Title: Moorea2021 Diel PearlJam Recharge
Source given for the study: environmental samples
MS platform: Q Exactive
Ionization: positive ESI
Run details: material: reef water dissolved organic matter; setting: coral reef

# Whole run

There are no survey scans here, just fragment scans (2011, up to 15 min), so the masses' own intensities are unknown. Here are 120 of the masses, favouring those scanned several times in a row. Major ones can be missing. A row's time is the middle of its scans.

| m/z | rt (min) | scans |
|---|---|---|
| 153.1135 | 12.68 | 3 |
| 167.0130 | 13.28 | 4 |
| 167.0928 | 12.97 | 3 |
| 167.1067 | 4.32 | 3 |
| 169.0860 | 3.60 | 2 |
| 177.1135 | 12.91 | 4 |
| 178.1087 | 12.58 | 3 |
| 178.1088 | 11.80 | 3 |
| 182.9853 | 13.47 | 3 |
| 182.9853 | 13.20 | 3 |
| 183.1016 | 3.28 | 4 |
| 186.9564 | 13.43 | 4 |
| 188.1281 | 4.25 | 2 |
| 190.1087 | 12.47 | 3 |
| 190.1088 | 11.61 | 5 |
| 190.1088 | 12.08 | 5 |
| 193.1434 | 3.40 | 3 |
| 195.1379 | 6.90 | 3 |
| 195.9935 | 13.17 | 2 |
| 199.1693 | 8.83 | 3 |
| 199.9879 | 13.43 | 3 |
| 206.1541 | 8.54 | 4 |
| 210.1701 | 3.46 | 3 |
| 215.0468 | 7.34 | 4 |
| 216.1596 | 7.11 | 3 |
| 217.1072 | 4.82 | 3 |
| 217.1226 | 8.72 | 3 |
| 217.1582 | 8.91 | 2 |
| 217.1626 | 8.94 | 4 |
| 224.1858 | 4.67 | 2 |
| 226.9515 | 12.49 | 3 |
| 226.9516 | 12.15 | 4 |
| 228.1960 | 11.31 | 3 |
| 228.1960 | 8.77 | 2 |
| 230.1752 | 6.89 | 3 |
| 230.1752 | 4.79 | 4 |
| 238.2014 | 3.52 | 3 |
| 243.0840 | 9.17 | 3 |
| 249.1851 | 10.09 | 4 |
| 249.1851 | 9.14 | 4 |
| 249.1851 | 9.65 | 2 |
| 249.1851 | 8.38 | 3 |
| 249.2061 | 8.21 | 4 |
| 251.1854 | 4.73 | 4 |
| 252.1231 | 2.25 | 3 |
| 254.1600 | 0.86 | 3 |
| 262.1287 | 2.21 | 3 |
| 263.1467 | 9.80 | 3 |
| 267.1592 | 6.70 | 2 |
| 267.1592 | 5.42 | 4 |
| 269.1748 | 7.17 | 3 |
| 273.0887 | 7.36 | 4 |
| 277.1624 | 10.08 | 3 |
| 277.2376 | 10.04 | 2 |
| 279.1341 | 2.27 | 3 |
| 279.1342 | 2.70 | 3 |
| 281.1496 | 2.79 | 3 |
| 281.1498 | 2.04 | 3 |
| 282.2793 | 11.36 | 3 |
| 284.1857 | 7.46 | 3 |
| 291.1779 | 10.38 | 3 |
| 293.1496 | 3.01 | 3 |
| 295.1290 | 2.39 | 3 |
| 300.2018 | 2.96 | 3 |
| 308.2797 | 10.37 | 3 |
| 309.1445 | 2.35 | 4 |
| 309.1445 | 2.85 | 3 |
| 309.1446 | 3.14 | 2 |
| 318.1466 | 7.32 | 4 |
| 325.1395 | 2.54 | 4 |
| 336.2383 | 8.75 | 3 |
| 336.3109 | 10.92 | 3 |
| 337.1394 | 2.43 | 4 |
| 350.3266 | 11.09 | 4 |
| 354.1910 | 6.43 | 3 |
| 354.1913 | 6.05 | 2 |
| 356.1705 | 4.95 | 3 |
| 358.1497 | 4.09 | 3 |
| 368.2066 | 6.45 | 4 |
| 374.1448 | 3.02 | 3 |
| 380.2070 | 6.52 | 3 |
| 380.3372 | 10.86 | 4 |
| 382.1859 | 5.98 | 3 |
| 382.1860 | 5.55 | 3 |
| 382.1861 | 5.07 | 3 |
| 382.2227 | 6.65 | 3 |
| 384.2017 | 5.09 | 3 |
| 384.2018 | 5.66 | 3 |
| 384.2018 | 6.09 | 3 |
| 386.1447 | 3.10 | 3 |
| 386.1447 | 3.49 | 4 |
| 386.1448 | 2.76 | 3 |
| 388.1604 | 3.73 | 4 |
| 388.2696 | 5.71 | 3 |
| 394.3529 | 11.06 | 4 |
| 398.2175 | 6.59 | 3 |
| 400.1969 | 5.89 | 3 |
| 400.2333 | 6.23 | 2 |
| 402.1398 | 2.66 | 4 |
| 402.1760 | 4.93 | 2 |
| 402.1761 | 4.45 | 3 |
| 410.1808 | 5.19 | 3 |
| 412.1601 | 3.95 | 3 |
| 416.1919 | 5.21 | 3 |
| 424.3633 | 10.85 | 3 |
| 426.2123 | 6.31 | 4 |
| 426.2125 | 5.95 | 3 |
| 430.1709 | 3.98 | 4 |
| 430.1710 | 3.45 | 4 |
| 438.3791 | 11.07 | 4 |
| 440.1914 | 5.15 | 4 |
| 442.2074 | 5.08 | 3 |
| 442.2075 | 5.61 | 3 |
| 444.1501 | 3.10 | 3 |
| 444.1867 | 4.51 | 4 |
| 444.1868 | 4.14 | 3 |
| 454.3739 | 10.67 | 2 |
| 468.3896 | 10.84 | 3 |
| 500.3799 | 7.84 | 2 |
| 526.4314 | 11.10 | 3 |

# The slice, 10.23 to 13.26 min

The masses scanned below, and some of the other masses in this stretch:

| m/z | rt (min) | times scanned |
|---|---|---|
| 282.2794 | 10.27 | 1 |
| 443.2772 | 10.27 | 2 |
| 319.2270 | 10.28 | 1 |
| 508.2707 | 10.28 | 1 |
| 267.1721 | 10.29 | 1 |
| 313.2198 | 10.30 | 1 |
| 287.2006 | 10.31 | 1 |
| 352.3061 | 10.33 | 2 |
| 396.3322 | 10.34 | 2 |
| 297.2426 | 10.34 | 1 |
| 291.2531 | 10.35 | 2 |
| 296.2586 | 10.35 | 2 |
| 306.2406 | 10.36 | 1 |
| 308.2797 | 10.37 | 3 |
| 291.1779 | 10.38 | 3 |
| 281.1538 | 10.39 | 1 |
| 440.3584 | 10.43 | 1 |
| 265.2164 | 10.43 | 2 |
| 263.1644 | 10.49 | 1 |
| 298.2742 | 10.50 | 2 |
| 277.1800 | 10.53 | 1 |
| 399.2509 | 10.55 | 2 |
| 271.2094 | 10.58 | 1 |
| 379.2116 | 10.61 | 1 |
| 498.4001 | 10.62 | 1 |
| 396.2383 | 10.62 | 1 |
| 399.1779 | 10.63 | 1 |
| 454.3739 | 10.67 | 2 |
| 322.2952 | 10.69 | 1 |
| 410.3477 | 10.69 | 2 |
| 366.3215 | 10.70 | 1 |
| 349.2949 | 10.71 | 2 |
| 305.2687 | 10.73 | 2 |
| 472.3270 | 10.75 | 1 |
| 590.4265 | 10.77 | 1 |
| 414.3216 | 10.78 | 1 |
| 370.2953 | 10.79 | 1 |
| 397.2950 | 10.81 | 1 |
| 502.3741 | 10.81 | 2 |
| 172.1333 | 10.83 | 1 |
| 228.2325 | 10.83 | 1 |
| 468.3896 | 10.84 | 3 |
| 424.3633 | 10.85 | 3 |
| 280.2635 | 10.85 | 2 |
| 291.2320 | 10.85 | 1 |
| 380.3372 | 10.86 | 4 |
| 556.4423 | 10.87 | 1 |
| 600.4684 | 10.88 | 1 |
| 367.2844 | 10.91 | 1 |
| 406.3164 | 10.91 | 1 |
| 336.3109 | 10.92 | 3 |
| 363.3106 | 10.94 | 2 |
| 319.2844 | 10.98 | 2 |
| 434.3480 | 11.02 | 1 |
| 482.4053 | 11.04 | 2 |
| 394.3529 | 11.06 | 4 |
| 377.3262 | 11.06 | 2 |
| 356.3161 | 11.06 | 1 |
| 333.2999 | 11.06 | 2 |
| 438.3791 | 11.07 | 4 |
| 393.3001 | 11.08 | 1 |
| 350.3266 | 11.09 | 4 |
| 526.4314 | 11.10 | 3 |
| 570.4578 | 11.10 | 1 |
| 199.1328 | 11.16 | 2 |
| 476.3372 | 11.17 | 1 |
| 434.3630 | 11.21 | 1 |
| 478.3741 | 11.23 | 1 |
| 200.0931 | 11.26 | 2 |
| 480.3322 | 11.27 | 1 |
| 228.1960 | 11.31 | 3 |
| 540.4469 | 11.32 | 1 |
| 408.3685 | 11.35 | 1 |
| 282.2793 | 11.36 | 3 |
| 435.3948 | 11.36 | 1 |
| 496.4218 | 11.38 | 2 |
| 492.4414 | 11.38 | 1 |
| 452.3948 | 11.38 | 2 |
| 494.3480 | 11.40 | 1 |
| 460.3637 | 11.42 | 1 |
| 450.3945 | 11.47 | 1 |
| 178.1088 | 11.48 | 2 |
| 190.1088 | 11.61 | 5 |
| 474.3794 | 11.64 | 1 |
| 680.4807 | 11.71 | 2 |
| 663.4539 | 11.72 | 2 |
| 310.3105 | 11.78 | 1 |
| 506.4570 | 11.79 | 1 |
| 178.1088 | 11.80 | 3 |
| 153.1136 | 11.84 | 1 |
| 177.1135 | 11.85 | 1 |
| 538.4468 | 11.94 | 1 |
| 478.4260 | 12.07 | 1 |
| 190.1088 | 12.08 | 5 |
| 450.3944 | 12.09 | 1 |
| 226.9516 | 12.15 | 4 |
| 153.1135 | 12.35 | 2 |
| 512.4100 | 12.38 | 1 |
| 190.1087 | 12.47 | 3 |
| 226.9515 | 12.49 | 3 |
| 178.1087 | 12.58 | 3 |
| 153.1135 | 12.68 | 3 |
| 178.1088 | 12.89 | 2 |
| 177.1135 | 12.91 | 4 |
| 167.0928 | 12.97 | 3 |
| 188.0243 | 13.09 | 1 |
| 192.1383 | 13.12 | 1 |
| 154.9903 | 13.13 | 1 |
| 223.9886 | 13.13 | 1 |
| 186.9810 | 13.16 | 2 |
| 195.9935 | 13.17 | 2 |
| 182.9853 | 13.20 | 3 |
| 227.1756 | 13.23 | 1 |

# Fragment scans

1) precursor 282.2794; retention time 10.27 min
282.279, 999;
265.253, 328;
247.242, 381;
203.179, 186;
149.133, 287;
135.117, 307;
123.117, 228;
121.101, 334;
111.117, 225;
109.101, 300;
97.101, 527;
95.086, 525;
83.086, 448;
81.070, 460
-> A weak lead: FA 18:1 amide, C18H35NO, [M+H]+. (p = 0.62).
Peak formulas, by exact mass: 81.070 = C6H9+ | 83.086 = C6H11+ | 95.086 = C7H11+ | 97.101 = C7H13+ | 109.101 = C8H13+ | 111.117 = C8H15+ | 121.101 = C9H13+ | 123.117 = C9H15+ | 135.117 = C10H15+ | 149.133 = C11H17+ | 247.242 = C18H31+ (H2O + NH3 lost) | 265.253 = C18H33O+ (NH3 lost) | 282.279 = C18H36NO+ (precursor)

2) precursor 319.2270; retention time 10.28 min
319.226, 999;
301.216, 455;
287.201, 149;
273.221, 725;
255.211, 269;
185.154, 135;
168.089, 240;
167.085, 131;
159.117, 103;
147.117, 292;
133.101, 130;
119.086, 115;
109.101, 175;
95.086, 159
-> Composition C20H31O3+; not identified further. (p = 1.00).
Peak formulas, by exact mass: 95.086 = C7H11+ | 109.101 = C8H13+ | 119.086 = C9H11+ | 133.101 = C10H13+ | 147.117 = C11H15+ | 159.117 = C12H15+ | 167.085 = C13H11+ | 185.154 = C11H21O2+ | 255.211 = C19H27+ (CH2O2 + H2O lost) | 273.221 = C19H29O+ (CH2O2 lost) | 287.201 = C19H27O2+ (CH4O lost) | 301.216 = C20H29O2+ (H2O lost) | 319.226 = C20H31O3+ (precursor)

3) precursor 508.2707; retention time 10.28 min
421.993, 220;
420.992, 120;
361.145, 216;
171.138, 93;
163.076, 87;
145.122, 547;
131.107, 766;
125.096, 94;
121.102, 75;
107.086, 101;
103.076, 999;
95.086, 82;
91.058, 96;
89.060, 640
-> Fragments with one fitting formula: 171.138 C10H19O2+, 145.122 C8H17O2+, 131.107 C7H15O2+, 125.096 C8H13O+, 121.102 C9H13+, 107.086 C8H11+, 103.076 C5H11O2+, 95.086 C7H11+, 89.060 C4H9O2+. Often a marker: 89.060 (polyethylene glycol unit); isomers are possible. Ranked ion formulas (unconfirmed): C25H43NNaO6S+ 0.15. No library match.

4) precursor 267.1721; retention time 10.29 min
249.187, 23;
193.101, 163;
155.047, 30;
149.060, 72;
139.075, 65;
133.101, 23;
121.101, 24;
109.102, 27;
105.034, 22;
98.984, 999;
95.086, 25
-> Likely Tributyl phosphate, CCCCOP(=O)(OCCCC)OCCCC (C12H27O4P, [M+H]+). (p = 0.77).
Peak formulas, by exact mass: 98.984 = H4O4P+
Structure candidates for C12H27O4P [M+H]+, most likely first: Tributyl phosphate, CCCCOP(=O)(OCCCC)OCCCC (77%) | Triisobutyl phosphate, CC(C)COP(=O)(OCC(C)C)OCC(C)C (4%) | none of these (19%)

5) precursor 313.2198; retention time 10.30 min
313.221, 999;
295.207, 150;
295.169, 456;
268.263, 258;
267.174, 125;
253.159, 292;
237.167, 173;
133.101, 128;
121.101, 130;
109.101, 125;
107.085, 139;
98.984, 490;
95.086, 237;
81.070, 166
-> Fragments with one fitting formula: 121.101 C9H13+, 109.101 C8H13+, 107.085 C8H11+, 95.086 C7H11+, 81.070 C6H9+. Formula: undetermined. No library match.

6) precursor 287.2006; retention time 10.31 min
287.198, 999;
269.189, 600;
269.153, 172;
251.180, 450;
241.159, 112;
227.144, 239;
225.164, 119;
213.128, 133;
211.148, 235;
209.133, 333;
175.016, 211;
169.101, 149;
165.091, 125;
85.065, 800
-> Losses from the precursor: 2 H2O to 251.180, C2H6O to 241.159. Fragments with one fitting formula: 169.101 C13H13+, 85.065 C5H9O+. Formula: undetermined. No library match.

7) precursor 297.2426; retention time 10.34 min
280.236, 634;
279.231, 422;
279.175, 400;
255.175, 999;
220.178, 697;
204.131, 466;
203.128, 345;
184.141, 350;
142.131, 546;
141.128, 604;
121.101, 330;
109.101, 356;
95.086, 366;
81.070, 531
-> Ion C18H33O3+, likely [M+H]+ of C18H32O3; structure open.

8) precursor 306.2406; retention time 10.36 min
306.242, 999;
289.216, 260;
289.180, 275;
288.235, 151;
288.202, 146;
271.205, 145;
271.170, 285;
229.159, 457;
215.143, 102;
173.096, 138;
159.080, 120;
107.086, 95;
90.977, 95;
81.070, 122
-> Composition C17H33NNaO2+; not identified further. This ion alone may not settle the call.

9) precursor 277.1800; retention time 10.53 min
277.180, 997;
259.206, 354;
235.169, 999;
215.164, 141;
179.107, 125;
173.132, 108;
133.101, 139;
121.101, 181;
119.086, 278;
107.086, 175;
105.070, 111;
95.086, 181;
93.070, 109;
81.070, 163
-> Ion C17H25O3+, likely [M+H]+ of C17H24O3; structure open. (p = 0.79).
Peak formulas, by exact mass: 81.070 = C6H9+ | 93.070 = C7H9+ | 95.086 = C7H11+ | 105.070 = C8H9+ | 107.086 = C8H11+ | 119.086 = C9H11+ | 121.101 = C9H13+ | 133.101 = C10H13+ | 173.132 = C13H17+ | 179.107 = C11H15O2+ (C6H10O lost) | 235.169 = C15H23O2+ (C2H2O lost) | 277.180 = C17H25O3+ (precursor)

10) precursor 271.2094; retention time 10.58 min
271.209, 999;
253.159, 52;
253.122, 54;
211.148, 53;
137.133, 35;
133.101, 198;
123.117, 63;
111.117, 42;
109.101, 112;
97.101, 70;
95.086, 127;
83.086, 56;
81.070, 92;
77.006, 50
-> Ion C16H31OS+, likely [M+H]+ of C16H30OS; structure open. A better scan would help confirm this. (p = 0.82).
Peak formulas, by exact mass: 77.006 = C2H5OS+ | 81.070 = C6H9+ | 83.086 = C6H11+ | 95.086 = C7H11+ | 97.101 = C7H13+ | 109.101 = C8H13+ | 111.117 = C8H15+ | 123.117 = C9H15+ | 133.101 = C10H13+ | 137.133 = C10H17+ | 271.209 = C16H31OS+ (precursor)

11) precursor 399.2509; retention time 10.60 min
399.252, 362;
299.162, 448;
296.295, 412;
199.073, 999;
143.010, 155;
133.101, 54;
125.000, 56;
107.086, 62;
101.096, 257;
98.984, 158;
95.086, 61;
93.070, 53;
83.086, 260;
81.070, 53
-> Likely Tri(butoxyethyl)phosphate, CCCCOCCOP(=O)(OCCOCCCC)OCCOCCCC (C18H39O7P, [M+H]+). (p = 0.89). Likely class: Organic phosphoric acids and derivatives.
Peak formulas, by exact mass: 81.070 = C6H9+ | 83.086 = C6H11+ | 93.070 = C7H9+ | 95.086 = C7H11+ | 98.984 = H4O4P+ | 101.096 = C6H13O+ | 107.086 = C8H11+ | 125.000 = C2H6O4P+ | 133.101 = C10H13+ | 143.010 = C2H8O5P+ | 199.073 = C6H16O5P+ | 299.162 = C12H28O6P+ | 399.252 = C18H40O7P+ (precursor)
Structure candidates for C18H39O7P [M+H]+, most likely first: Tri(butoxyethyl)phosphate, CCCCOCCOP(=O)(OCCOCCCC)OCCOCCCC (89%) | none of these (11%)

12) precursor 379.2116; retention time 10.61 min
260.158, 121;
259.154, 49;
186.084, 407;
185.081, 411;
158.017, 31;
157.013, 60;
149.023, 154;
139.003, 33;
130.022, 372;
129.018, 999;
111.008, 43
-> Ion formula probably C21H31O6+. This ion alone may not settle the call. (p = 0.79).
Peak formulas, by exact mass: 111.008 = C5H3O3+ | 129.018 = C5H5O4+ | 149.023 = C8H5O3+ | 157.013 = C6H5O5+ | 185.081 = C9H13O4+ | 259.154 = C13H23O5+

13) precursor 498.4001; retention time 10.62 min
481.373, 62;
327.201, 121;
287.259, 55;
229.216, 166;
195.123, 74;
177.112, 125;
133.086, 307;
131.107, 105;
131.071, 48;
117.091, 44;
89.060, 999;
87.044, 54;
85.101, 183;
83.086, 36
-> [M+NH4]+ of C25H52O8; a weak lead is CCCCCCCCCCCOCCOCCOCCOCCOCCOCCOCCO or something close to it. (p = 0.51). Likely class: Organooxygen compounds.
Peak formulas, by exact mass: 85.101 = C6H13+ | 87.044 = C4H7O2+ | 89.060 = C4H9O2+ | 117.091 = C6H13O2+ | 131.071 = C6H11O3+ | 131.107 = C7H15O2+ | 133.086 = C6H13O3+ | 177.112 = C8H17O4+ | 195.123 = C8H19O5+ | 229.216 = C14H29O2+ | 327.201 = C14H31O8+ | 481.373 = C25H53O8+ (NH3 lost)

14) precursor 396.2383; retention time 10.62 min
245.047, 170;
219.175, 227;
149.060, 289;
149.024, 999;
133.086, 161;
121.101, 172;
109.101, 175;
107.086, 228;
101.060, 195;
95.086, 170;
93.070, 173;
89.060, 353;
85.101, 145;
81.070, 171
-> Ion C21H34NO6+, likely [M+NH4]+ of C21H30O6; structure open. (p = 0.84).
Peak formulas, by exact mass: 81.070 = C6H9+ | 85.101 = C6H13+ | 93.070 = C7H9+ | 95.086 = C7H11+ | 101.060 = C5H9O2+ | 107.086 = C8H11+ | 109.101 = C8H13+ | 121.101 = C9H13+ | 149.024 = C8H5O3+ | 149.060 = C9H9O2+ | 219.175 = C15H23O+

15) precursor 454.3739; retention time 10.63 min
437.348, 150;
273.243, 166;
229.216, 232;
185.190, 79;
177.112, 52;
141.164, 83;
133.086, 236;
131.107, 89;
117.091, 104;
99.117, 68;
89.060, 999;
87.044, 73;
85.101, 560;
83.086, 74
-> [M+NH4]+ of C23H48O7; a weak lead is CCCCCCCCCCCOCCOCCOCCOCCOCCOCCO or something close to it. (p = 0.51). Likely class: Organooxygen compounds.
Peak formulas, by exact mass: 83.086 = C6H11+ | 85.101 = C6H13+ | 87.044 = C4H7O2+ | 89.060 = C4H9O2+ | 99.117 = C7H15+ | 117.091 = C6H13O2+ | 131.107 = C7H15O2+ | 133.086 = C6H13O3+ | 141.164 = C10H21+ | 177.112 = C8H17O4+ | 185.190 = C12H25O+ | 229.216 = C14H29O2+ | 437.348 = C23H49O7+ (NH3 lost)

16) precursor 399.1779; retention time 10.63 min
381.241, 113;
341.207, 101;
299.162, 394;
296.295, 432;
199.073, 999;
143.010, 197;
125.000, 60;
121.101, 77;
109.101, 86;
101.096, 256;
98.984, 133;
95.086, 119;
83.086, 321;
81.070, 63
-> Fragments with one fitting formula: 121.101 C9H13+, 109.101 C8H13+, 101.096 C6H13O+, 95.086 C7H11+, 83.086 C6H11+, 81.070 C6H9+. Formula: undetermined. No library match.

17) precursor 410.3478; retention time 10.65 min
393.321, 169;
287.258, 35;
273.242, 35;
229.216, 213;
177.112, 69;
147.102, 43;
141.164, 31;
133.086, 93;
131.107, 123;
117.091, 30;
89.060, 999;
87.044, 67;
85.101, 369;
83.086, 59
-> [M+NH4]+ of C21H44O6; a weak lead is 2-[2-[2-[2-(2-undecoxyethoxy)ethoxy]ethoxy]ethoxy]ethanol, CCCCCCCCCCCOCCOCCOCCOCCOCCO or something close to it. (p = 0.51).
Peak formulas, by exact mass: 83.086 = C6H11+ | 85.101 = C6H13+ | 87.044 = C4H7O2+ | 131.107 = C7H15O2+ | 147.102 = C7H15O3+ | 393.321 = C21H45O6+ (NH3 lost)

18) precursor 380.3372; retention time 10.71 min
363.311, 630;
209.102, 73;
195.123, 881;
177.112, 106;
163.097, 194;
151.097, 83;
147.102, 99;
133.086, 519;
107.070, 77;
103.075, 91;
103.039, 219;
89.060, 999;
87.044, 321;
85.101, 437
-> Likely 3,6,9,12-Tetraoxatetracosan-1-ol, CCCCCCCCCCCCOCCOCCOCCOCCO or a close isomer (C20H42O5, [M+NH4]+). (p = 0.80). Likely class: Organooxygen compounds.
Peak formulas, by exact mass: 85.101 = C6H13+ | 87.044 = C4H7O2+ | 103.039 = C4H7O3+ | 103.075 = C5H11O2+ | 107.070 = C4H11O3+ | 147.102 = C7H15O3+ | 151.097 = C6H15O4+ | 163.097 = C7H15O4+ | 195.123 = C8H19O5+ | 363.311 = C20H43O5+ (NH3 lost)

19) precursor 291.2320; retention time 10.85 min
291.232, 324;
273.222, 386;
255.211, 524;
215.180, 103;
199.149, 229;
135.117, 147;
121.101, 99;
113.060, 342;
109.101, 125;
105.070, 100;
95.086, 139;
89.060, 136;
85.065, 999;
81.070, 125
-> Composition C19H31O2+; not identified further. (p = 1.00).
Peak formulas, by exact mass: 81.070 = C6H9+ | 85.065 = C5H9O+ | 95.086 = C7H11+ | 105.070 = C8H9+ | 109.101 = C8H13+ | 113.060 = C6H9O2+ | 121.101 = C9H13+ | 135.117 = C10H15+ | 215.180 = C16H23+ (C3H8O2 lost) | 255.211 = C19H27+ (2 H2O lost) | 273.222 = C19H29O+ (H2O lost) | 291.232 = C19H31O2+ (precursor)

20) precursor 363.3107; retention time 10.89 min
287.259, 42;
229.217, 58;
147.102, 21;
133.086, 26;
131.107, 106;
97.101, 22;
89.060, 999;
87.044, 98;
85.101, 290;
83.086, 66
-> Ion C20H43O5+, likely [M+H]+ of C20H42O5; structure open. (p = 0.99).
Peak formulas, by exact mass: 83.086 = C6H11+ | 85.101 = C6H13+ | 87.044 = C4H7O2+ | 131.107 = C7H15O2+ | 229.217 = C14H29O2+ | 287.259 = C17H35O3+ (C3H8O2 lost)

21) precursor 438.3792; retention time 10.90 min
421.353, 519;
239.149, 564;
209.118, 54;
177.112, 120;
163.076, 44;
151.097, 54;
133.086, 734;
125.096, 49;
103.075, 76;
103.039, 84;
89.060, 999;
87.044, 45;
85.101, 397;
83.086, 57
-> Ion C23H52NO6+, likely [M+NH4]+ of C23H48O6; structure open. (p = 0.97). Likely class: Organooxygen compounds.
Peak formulas, by exact mass: 83.086 = C6H11+ | 85.101 = C6H13+ | 87.044 = C4H7O2+ | 103.039 = C4H7O3+ | 103.075 = C5H11O2+ | 125.096 = C8H13O+ | 151.097 = C6H15O4+ | 239.149 = C10H23O6+ | 421.353 = C23H49O6+ (NH3 lost)

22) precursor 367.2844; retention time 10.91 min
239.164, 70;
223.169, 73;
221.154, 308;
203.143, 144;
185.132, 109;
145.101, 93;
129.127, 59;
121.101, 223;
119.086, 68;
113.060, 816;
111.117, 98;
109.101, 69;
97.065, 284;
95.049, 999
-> Composition C22H39O4+; not identified further. (p = 0.95).
Peak formulas, by exact mass: 95.049 = C6H7O+ | 97.065 = C6H9O+ | 109.101 = C8H13+ | 111.117 = C8H15+ | 113.060 = C6H9O2+ | 119.086 = C9H11+ | 121.101 = C9H13+ | 129.127 = C8H17O+ | 145.101 = C11H13+ | 185.132 = C14H17+ | 221.154 = C14H21O2+ | 223.169 = C14H23O2+ | 239.164 = C14H23O3+

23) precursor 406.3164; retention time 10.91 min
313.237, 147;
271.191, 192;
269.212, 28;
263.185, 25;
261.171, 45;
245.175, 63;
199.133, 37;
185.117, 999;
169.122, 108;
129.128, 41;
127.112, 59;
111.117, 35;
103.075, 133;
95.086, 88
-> Ion C21H44NO6+, likely [M+NH4]+ of C21H40O6; structure open. (p = 0.95).
Peak formulas, by exact mass: 95.086 = C7H11+ | 103.075 = C5H11O2+ | 127.112 = C8H15O+ | 129.128 = C8H17O+ | 169.122 = C10H17O2+ | 185.117 = C10H17O3+ | 245.175 = C13H25O4+ | 313.237 = C18H33O4+

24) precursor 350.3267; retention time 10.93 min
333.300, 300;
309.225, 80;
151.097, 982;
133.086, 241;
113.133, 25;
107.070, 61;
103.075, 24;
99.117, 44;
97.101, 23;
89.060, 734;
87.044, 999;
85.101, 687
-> Ion C19H44NO4+, likely [M+NH4]+ of C19H40O4; structure open. (p = 0.92).
Peak formulas, by exact mass: 85.101 = C6H13+ | 87.044 = C4H7O2+ | 99.117 = C7H15+ | 107.070 = C4H11O3+ | 151.097 = C6H15O4+ | 333.300 = C19H41O4+ (NH3 lost)
Structure candidates for C19H40O4 [M+NH4]+, most likely first: 2-[2-(2-tridecoxyethoxy)ethoxy]ethanol, CCCCCCCCCCCCCOCCOCCOCCO (46%) | 2-[2-[2-(11-methyldodecoxy)ethoxy]ethoxy]ethanol, CC(C)CCCCCCCCCCOCCOCCOCCO (5%) | CCCCCCCCCCCCOCCCOCCOCCO (in silico) (3%) | none of these (46%)

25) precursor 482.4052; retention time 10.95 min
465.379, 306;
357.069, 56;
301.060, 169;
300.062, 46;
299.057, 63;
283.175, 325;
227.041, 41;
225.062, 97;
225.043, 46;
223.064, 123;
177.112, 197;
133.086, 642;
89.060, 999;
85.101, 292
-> Ion C25H56NO7+, likely [M+NH4]+ of C25H52O7; structure open. (p = 0.96). Likely class: Organooxygen compounds.
Peak formulas, by exact mass: 85.101 = C6H13+ | 283.175 = C12H27O7+ | 465.379 = C25H53O7+ (NH3 lost)

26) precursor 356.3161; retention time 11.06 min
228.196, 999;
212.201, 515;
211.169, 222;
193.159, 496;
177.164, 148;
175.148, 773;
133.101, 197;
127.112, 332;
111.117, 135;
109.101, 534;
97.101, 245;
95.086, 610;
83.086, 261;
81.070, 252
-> Composition C21H42NO3+; not identified further. (p = 0.94).
Peak formulas, by exact mass: 81.070 = C6H9+ | 83.086 = C6H11+ | 95.086 = C7H11+ | 97.101 = C7H13+ | 109.101 = C8H13+ | 111.117 = C8H15+ | 127.112 = C8H15O+ | 133.101 = C10H13+ | 175.148 = C13H19+ | 177.164 = C13H21+ | 193.159 = C13H21O+ | 211.169 = C13H23O2+ | 212.201 = C13H26NO+ | 228.196 = C13H26NO2+

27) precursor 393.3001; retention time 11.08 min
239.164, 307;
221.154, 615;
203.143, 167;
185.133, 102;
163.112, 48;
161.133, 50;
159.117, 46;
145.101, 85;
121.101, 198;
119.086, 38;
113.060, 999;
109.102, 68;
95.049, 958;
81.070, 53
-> Composition C24H41O4+; not identified further. (p = 0.95).
Peak formulas, by exact mass: 81.070 = C6H9+ | 95.049 = C6H7O+ | 109.102 = C8H13+ | 113.060 = C6H9O2+ | 121.101 = C9H13+ | 145.101 = C11H13+ | 159.117 = C12H15+ | 161.133 = C12H17+ | 163.112 = C11H15O+ | 185.133 = C14H17+ | 203.143 = C14H19O+ | 221.154 = C14H21O2+ | 239.164 = C14H23O3+

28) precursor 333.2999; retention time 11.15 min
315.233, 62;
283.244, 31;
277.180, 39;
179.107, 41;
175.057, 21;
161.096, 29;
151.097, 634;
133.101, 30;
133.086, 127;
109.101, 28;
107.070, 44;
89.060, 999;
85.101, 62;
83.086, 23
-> This mass peaks at the same time as that of scan 24, and the two masses fit one molecule, C19H40O4, as [M+NH4]+ there and [M+H]+ here. [M+H]+ of C19H40O4; a weak lead is 2-[2-(2-tridecoxyethoxy)ethoxy]ethanol, CCCCCCCCCCCCCOCCOCCOCCO or something close to it. (p = 0.60).
Peak formulas, by exact mass: 85.101 = C6H13+ | 107.070 = C4H11O3+ | 151.097 = C6H15O4+

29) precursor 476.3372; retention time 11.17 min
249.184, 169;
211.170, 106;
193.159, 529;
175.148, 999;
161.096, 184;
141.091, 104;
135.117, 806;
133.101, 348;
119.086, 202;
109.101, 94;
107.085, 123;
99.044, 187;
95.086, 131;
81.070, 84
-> Ion formula probably C28H46NO5+. (p = 0.69).
Peak formulas, by exact mass: 81.070 = C6H9+ | 95.086 = C7H11+ | 99.044 = C5H7O2+ | 107.085 = C8H11+ | 109.101 = C8H13+ | 119.086 = C9H11+ | 133.101 = C10H13+ | 135.117 = C10H15+ | 141.091 = C8H13O2+ | 161.096 = C11H13O+ | 175.148 = C13H19+ | 193.159 = C13H21O+ | 211.170 = C13H23O2+ | 249.184 = C16H25O2+

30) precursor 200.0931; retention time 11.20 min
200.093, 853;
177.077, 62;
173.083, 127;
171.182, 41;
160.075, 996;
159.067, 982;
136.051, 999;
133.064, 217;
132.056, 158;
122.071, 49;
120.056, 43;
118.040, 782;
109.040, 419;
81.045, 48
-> Composition C10H10N5+; not identified further. (p = 0.93).
Peak formulas, by exact mass: 81.045 = C4H5N2+ | 118.040 = C6H4N3+ (C4H6N2 lost) | 120.056 = C6H6N3+ (C4H4N2 lost) | 122.071 = C6H8N3+ (C4H2N2 lost) | 132.056 = C7H6N3+ (C3H4N2 lost) | 133.064 = C7H7N3+• | 159.067 = C8H7N4+ (C2H3N lost) | 160.075 = C8H8N4+• | 173.083 = C9H9N4+ (HCN lost) | 200.093 = C10H10N5+ (precursor)

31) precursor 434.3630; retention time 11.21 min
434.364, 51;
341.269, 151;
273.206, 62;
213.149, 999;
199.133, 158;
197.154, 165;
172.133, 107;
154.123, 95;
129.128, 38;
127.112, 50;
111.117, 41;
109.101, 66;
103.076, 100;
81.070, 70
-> Ion C27H48NO3+, likely [M+H]+ of C27H47NO3; structure open. (p = 0.81).
Peak formulas, by exact mass: 81.070 = C6H9+ | 103.076 = C5H11O2+ | 109.101 = C8H13+ | 111.117 = C8H15+ | 127.112 = C8H15O+ | 154.123 = C9H16NO+ | 172.133 = C9H18NO2+ | 197.154 = C12H21O2+ | 199.133 = C11H19O3+ | 213.149 = C12H21O3+ | 434.364 = C27H48NO3+ (precursor)

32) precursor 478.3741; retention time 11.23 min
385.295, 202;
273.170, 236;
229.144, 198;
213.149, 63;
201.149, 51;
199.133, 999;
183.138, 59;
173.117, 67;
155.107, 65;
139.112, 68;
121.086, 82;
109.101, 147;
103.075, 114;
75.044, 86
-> Ion C25H52NO7+, likely [M+NH4]+ of C25H48O7; structure open. (p = 0.93).
Peak formulas, by exact mass: 75.044 = C3H7O2+ | 103.075 = C5H11O2+ | 109.101 = C8H13+ | 121.086 = C5H13O3+ | 139.112 = C9H15O+ | 155.107 = C9H15O2+ | 173.117 = C9H17O3+ | 183.138 = C11H19O2+ | 199.133 = C11H19O3+ | 201.149 = C11H21O3+ | 213.149 = C12H21O3+ | 229.144 = C12H21O4+ | 385.295 = C22H41O5+

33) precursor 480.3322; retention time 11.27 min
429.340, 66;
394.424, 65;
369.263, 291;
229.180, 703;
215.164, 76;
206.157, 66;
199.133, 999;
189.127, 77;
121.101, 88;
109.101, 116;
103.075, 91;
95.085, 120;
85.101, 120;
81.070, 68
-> Ion formula probably C27H46NO6+. (p = 0.69).
Peak formulas, by exact mass: 81.070 = C6H9+ | 85.101 = C6H13+ | 95.085 = C7H11+ | 103.075 = C5H11O2+ | 109.101 = C8H13+ | 121.101 = C9H13+ | 189.127 = C13H17O+ | 199.133 = C11H19O3+ | 215.164 = C12H23O3+ | 229.180 = C13H25O3+ | 369.263 = C21H37O5+

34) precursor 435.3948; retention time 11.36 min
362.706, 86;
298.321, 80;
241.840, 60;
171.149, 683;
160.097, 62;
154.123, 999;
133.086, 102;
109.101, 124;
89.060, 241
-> Composition C27H51N2O2+; not identified further. (p = 1.00).
Peak formulas, by exact mass: 109.101 = C8H13+ | 154.123 = C9H16NO+ | 171.149 = C9H19N2O+

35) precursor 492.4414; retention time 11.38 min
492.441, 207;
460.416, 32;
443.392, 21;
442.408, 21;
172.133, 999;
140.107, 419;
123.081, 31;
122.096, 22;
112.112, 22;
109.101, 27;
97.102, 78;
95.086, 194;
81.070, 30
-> Composition C31H58NO3+; not identified further. (p = 0.96).
Peak formulas, by exact mass: 95.086 = C7H11+ | 97.102 = C7H13+ | 140.107 = C8H14NO+ | 172.133 = C9H18NO2+ | 492.441 = C31H58NO3+ (precursor)

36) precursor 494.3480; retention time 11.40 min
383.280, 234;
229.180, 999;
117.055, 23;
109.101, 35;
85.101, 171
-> Level 4: C28H47NO6 | [M+H]+.
Peak formulas, by exact mass: 85.101 = C6H13+ | 229.180 = C13H25O3+ | 383.280 = C22H39O5+

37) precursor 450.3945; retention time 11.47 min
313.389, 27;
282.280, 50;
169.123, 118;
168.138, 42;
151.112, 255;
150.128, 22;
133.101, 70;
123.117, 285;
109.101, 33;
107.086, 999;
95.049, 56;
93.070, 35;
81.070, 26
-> Ion formula probably C28H52NO3+. (p = 0.81).
Peak formulas, by exact mass: 95.049 = C6H7O+ | 107.086 = C8H11+ | 123.117 = C9H15+ | 133.101 = C10H13+ | 151.112 = C10H15O+ | 168.138 = C10H18NO+ | 169.123 = C10H17O2+ | 282.280 = C18H36NO+

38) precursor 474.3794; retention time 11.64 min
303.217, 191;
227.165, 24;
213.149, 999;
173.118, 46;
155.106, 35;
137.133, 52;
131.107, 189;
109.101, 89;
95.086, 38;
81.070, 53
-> Composition C26H52NO6+; not identified further. (p = 0.97).
Peak formulas, by exact mass: 81.070 = C6H9+ | 109.101 = C8H13+ | 131.107 = C7H15O2+ | 137.133 = C10H17+ | 173.118 = C9H17O3+ | 213.149 = C12H21O3+ | 303.217 = C16H31O5+

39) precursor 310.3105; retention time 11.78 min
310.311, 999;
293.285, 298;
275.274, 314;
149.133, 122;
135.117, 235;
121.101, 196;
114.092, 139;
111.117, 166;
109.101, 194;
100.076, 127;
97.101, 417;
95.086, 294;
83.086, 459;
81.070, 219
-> Ion C20H40NO+, likely [M+H]+ of C20H39NO; structure open. (p = 0.81).
Peak formulas, by exact mass: 81.070 = C6H9+ | 83.086 = C6H11+ | 95.086 = C7H11+ | 97.101 = C7H13+ | 100.076 = C5H10NO+ | 109.101 = C8H13+ | 111.117 = C8H15+ | 114.092 = C6H12NO+ | 121.101 = C9H13+ | 135.117 = C10H15+ | 149.133 = C11H17+ | 275.274 = C20H35+ (H2O + NH3 lost) | 293.285 = C20H37O+ (NH3 lost) | 310.311 = C20H40NO+ (precursor)

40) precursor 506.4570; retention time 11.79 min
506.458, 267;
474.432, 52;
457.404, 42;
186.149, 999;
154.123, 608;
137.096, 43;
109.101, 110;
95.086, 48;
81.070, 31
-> Composition C32H60NO3+; not identified further. (p = 0.99).
Peak formulas, by exact mass: 95.086 = C7H11+ | 109.101 = C8H13+ | 137.096 = C9H13O+ | 154.123 = C9H16NO+ | 186.149 = C10H20NO2+ | 457.404 = C31H53O2+ | 474.432 = C31H56NO2+ (CH4O lost) | 506.458 = C32H60NO3+ (precursor)

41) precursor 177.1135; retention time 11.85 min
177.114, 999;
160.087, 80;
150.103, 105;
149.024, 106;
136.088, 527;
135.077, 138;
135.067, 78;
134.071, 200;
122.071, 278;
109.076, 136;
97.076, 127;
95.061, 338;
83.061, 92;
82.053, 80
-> Composition C9H13N4+; not identified further. (p = 1.00).
Peak formulas, by exact mass: 83.061 = C4H7N2+ (C5H6N2 lost) | 95.061 = C5H7N2+ (C4H6N2 lost) | 97.076 = C5H9N2+ (C4H4N2 lost) | 109.076 = C6H9N2+ (C3H4N2 lost) | 122.071 = C6H8N3+ (C3H5N lost) | 134.071 = C7H8N3+ (C2H5N lost) | 135.067 = C6H7N4+ (C3H6 lost) | 136.088 = C7H10N3+ (C2H3N lost) | 150.103 = C8H12N3+ (HCN lost) | 160.087 = C9H10N3+ (NH3 lost) | 177.114 = C9H13N4+ (precursor)

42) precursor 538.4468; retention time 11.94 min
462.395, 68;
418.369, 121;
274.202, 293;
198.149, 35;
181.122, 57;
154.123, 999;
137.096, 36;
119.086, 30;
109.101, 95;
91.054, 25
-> Composition C32H60NO5+; not identified further. (p = 0.99).
Peak formulas, by exact mass: 109.101 = C8H13+ | 154.123 = C9H16NO+ | 181.122 = C11H17O2+ | 274.202 = C14H28NO4+ | 418.369 = C27H48NO2+ | 462.395 = C29H52NO3+ (C3H8O2 lost)

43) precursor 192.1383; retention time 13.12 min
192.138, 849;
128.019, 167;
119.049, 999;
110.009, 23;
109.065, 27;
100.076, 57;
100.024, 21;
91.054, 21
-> Composition C12H18NO+; not identified further. (p = 1.00).
Peak formulas, by exact mass: 100.076 = C5H10NO+ (C7H8 lost) | 119.049 = C8H7O+ (C4H11N lost) | 192.138 = C12H18NO+ (precursor)

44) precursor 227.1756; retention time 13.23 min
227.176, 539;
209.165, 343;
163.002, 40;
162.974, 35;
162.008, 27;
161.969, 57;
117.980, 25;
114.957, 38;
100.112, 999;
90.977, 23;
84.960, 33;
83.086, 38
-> Ion C12H23N2O2+, likely [M+H]+ of C12H22N2O2; structure open. (p = 0.92).
Peak formulas, by exact mass: 100.112 = C6H14N+ | 209.165 = C12H21N2O+ (H2O lost) | 227.176 = C12H23N2O2+ (precursor)
Structure candidates for C12H22N2O2 [M+H]+, most likely first: 1,8-diazacyclotetradecane-2,7-dione, O=C1CCCCC(=O)NCCCCCCN1 (44%) | none of these (56%)

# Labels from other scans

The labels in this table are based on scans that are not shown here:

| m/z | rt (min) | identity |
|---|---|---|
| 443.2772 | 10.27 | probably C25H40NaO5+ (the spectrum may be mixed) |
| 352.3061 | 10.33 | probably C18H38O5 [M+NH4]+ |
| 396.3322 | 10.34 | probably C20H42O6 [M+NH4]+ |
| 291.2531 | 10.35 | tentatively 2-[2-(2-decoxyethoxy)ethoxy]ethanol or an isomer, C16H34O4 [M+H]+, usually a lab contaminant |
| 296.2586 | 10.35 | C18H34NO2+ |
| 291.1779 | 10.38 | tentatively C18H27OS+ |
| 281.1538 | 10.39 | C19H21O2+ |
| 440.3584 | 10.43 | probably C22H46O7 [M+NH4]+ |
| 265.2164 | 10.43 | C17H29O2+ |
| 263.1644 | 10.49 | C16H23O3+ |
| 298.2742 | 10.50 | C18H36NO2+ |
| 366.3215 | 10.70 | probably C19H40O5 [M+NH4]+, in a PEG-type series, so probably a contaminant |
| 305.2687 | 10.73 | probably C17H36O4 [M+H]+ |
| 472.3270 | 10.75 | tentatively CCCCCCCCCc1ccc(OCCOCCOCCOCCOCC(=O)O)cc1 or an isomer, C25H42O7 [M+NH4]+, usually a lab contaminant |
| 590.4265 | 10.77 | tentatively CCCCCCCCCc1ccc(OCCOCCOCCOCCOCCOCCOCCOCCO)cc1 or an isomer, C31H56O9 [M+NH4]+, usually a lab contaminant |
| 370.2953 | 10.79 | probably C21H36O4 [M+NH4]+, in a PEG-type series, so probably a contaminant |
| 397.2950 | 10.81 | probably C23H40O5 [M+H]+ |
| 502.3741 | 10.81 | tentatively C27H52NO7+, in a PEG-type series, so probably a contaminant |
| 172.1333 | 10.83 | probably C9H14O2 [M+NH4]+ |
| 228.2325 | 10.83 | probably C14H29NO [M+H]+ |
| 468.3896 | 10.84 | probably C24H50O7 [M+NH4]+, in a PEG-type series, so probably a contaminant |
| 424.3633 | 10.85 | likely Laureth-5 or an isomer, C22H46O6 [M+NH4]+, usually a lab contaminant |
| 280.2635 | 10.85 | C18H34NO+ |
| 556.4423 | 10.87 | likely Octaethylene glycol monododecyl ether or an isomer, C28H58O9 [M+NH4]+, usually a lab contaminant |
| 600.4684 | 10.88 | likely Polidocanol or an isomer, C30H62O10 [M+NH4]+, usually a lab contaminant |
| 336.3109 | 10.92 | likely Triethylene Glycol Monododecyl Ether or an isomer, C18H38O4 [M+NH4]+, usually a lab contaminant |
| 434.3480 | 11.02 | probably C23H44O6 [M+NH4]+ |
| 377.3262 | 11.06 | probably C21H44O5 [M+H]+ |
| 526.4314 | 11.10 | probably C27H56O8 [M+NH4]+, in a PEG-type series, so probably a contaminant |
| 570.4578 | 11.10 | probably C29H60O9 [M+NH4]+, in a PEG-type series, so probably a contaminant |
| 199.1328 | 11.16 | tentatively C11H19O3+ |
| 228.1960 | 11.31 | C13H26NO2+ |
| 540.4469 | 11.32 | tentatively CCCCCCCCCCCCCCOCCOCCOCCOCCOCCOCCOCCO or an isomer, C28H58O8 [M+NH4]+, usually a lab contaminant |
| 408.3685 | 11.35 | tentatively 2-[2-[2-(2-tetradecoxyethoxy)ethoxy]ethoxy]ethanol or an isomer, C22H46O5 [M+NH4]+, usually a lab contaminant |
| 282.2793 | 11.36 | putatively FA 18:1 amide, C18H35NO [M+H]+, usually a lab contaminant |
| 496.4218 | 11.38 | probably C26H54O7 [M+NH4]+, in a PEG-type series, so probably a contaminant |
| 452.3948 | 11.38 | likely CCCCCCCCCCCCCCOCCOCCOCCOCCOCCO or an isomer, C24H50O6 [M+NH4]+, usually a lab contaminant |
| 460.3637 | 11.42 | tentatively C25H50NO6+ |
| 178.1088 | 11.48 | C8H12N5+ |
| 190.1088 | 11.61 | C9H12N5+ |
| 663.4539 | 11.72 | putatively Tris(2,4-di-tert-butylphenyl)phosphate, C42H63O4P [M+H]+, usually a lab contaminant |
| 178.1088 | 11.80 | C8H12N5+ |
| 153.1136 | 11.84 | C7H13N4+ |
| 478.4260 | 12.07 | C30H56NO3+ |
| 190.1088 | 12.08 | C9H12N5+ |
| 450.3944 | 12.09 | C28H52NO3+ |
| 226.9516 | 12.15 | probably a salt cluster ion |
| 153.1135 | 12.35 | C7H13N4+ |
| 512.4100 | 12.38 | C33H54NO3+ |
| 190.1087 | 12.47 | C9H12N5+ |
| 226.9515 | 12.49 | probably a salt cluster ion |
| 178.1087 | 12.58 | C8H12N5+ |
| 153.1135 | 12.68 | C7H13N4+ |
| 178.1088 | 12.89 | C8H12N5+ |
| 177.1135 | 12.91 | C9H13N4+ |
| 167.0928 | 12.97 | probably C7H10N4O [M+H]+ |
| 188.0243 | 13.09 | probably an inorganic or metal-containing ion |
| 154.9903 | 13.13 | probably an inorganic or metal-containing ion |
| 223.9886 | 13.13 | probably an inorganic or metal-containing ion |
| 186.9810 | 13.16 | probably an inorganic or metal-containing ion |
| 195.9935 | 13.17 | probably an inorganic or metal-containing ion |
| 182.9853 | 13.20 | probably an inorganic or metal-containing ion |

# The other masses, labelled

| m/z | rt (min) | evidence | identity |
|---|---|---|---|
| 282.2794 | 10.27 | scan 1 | tentatively FA 18:1 amide, C18H35NO [M+H]+, usually a lab contaminant |
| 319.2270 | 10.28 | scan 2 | C20H31O3+ |
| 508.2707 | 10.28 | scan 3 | unknown |
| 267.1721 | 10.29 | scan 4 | likely Tributyl phosphate, C12H27O4P [M+H]+, usually a lab contaminant |
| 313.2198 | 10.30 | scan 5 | unknown |
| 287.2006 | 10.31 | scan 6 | unknown |
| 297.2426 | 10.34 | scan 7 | probably C18H32O3 [M+H]+ |
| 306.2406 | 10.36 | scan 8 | probably C17H33NNaO2+ |
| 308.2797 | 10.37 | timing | probably [M+NH4]+ of the molecule that gives 291.2531 (tentatively 2-[2-(2-decoxyethoxy)ethoxy]ethanol or an isomer), usually a lab contaminant |
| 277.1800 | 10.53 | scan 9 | probably C17H24O3 [M+H]+ |
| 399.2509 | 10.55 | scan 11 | likely Tri(butoxyethyl)phosphate, C18H39O7P [M+H]+, usually a lab contaminant |
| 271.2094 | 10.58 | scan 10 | probably C16H30OS [M+H]+ |
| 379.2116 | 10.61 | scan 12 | tentatively C21H31O6+ |
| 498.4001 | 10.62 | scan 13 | tentatively CCCCCCCCCCCOCCOCCOCCOCCOCCOCCOCCO or an isomer, C25H52O8 [M+NH4]+, usually a lab contaminant |
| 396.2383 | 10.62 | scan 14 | probably C21H30O6 [M+NH4]+ |
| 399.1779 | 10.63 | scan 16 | unknown |
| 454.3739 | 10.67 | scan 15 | tentatively CCCCCCCCCCCOCCOCCOCCOCCOCCOCCO or an isomer, C23H48O7 [M+NH4]+, usually a lab contaminant |
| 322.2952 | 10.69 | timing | probably [M+NH4]+ of the molecule that gives 305.2687 (C17H36O4) |
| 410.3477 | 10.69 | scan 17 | tentatively 2-[2-[2-[2-(2-undecoxyethoxy)ethoxy]ethoxy]ethoxy]ethanol or an isomer, C21H44O6 [M+NH4]+, usually a lab contaminant |
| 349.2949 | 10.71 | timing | probably [M+H]+ of the molecule that gives 366.3215 (C19H40O5), in a PEG-type series, so probably a contaminant |
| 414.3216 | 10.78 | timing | probably [M+NH4]+ of the molecule that gives 397.2950 (C23H40O5) |
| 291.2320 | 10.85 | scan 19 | C19H31O2+ |
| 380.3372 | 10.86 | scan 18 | likely 3,6,9,12-Tetraoxatetracosan-1-ol or an isomer, C20H42O5 [M+NH4]+, usually a lab contaminant |
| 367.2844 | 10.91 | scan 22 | C22H39O4+ |
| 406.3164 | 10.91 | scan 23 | probably C21H40O6 [M+NH4]+ |
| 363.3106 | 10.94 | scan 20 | probably C20H42O5 [M+H]+ |
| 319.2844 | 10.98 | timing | probably [M+H]+ of the molecule that gives 336.3109 (likely Triethylene Glycol Monododecyl Ether or an isomer), usually a lab contaminant |
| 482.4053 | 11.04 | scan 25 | probably C25H52O7 [M+NH4]+, in a PEG-type series, so probably a contaminant |
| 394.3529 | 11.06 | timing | probably [M+NH4]+ of the molecule that gives 377.3262 (C21H44O5) |
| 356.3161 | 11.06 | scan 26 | C21H42NO3+ |
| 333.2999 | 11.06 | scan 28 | tentatively 2-[2-(2-tridecoxyethoxy)ethoxy]ethanol or an isomer, C19H40O4 [M+H]+, usually a lab contaminant |
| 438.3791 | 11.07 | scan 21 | probably C23H48O6 [M+NH4]+, in a PEG-type series, so probably a contaminant |
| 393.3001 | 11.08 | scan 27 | C24H41O4+ |
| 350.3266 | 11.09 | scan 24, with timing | probably [M+NH4]+ of the molecule that gives 333.2999 (tentatively 2-[2-(2-tridecoxyethoxy)ethoxy]ethanol or an isomer), usually a lab contaminant |
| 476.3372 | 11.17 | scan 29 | tentatively C28H46NO5+ |
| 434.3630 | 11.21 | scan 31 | probably C27H47NO3 [M+H]+ |
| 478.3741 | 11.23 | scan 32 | probably C25H48O7 [M+NH4]+ |
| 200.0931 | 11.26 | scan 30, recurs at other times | C10H10N5+ (perhaps background, or a peak's tail) |
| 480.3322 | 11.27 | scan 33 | tentatively C27H46NO6+ |
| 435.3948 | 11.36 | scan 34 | C27H51N2O2+ |
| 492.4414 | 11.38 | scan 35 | C31H58NO3+ |
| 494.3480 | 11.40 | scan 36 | probably C28H47NO6 [M+H]+ |
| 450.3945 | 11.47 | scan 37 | tentatively C28H52NO3+ |
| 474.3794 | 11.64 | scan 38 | C26H52NO6+ |
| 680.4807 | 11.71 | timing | probably [M+NH4]+ of the molecule that gives 663.4539 (putatively Tris(2,4-di-tert-butylphenyl)phosphate), usually a lab contaminant |
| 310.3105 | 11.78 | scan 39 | probably C20H39NO [M+H]+ |
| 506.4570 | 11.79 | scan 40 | C32H60NO3+ |
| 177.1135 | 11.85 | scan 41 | C9H13N4+ |
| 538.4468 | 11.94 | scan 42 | C32H60NO5+ |
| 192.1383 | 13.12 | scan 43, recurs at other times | C12H18NO+ (perhaps background, or a peak's tail) |
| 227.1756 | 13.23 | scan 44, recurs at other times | probably C12H22N2O2 [M+H]+ (perhaps background, or a peak's tail) |

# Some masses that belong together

- At 10.35 min, 2 masses probably come from one molecule, tentatively 2-[2-(2-decoxyethoxy)ethoxy]ethanol or an isomer (C16H34O4), usually a lab contaminant: 291.2531 [M+H]+ and 308.2797 [M+NH4]+.
- At 10.70 min, 2 masses probably come from one molecule, C19H40O5, in a PEG-type series, so probably a contaminant: 366.3215 [M+NH4]+ and 349.2949 [M+H]+.
- At 10.73 min, 2 masses probably come from one molecule, C17H36O4: 305.2687 [M+H]+ and 322.2952 [M+NH4]+.
- At 10.81 min, 2 masses probably come from one molecule, C23H40O5: 397.2950 [M+H]+ and 414.3216 [M+NH4]+.
- At 10.92 min, 2 masses probably come from one molecule, likely Triethylene Glycol Monododecyl Ether or an isomer (C18H38O4), usually a lab contaminant: 336.3109 [M+NH4]+ and 319.2844 [M+H]+.
- At 11.06 min, 2 masses probably come from one molecule, C21H44O5: 377.3262 [M+H]+ and 394.3529 [M+NH4]+.
- At 11.06 min, 2 masses probably come from one molecule, tentatively 2-[2-(2-tridecoxyethoxy)ethoxy]ethanol or an isomer (C19H40O4), usually a lab contaminant: 333.2999 [M+H]+ and 350.3266 [M+NH4]+.
- At 11.72 min, 2 masses probably come from one molecule, putatively Tris(2,4-di-tert-butylphenyl)phosphate (C42H63O4P), usually a lab contaminant: 663.4539 [M+H]+ and 680.4807 [M+NH4]+.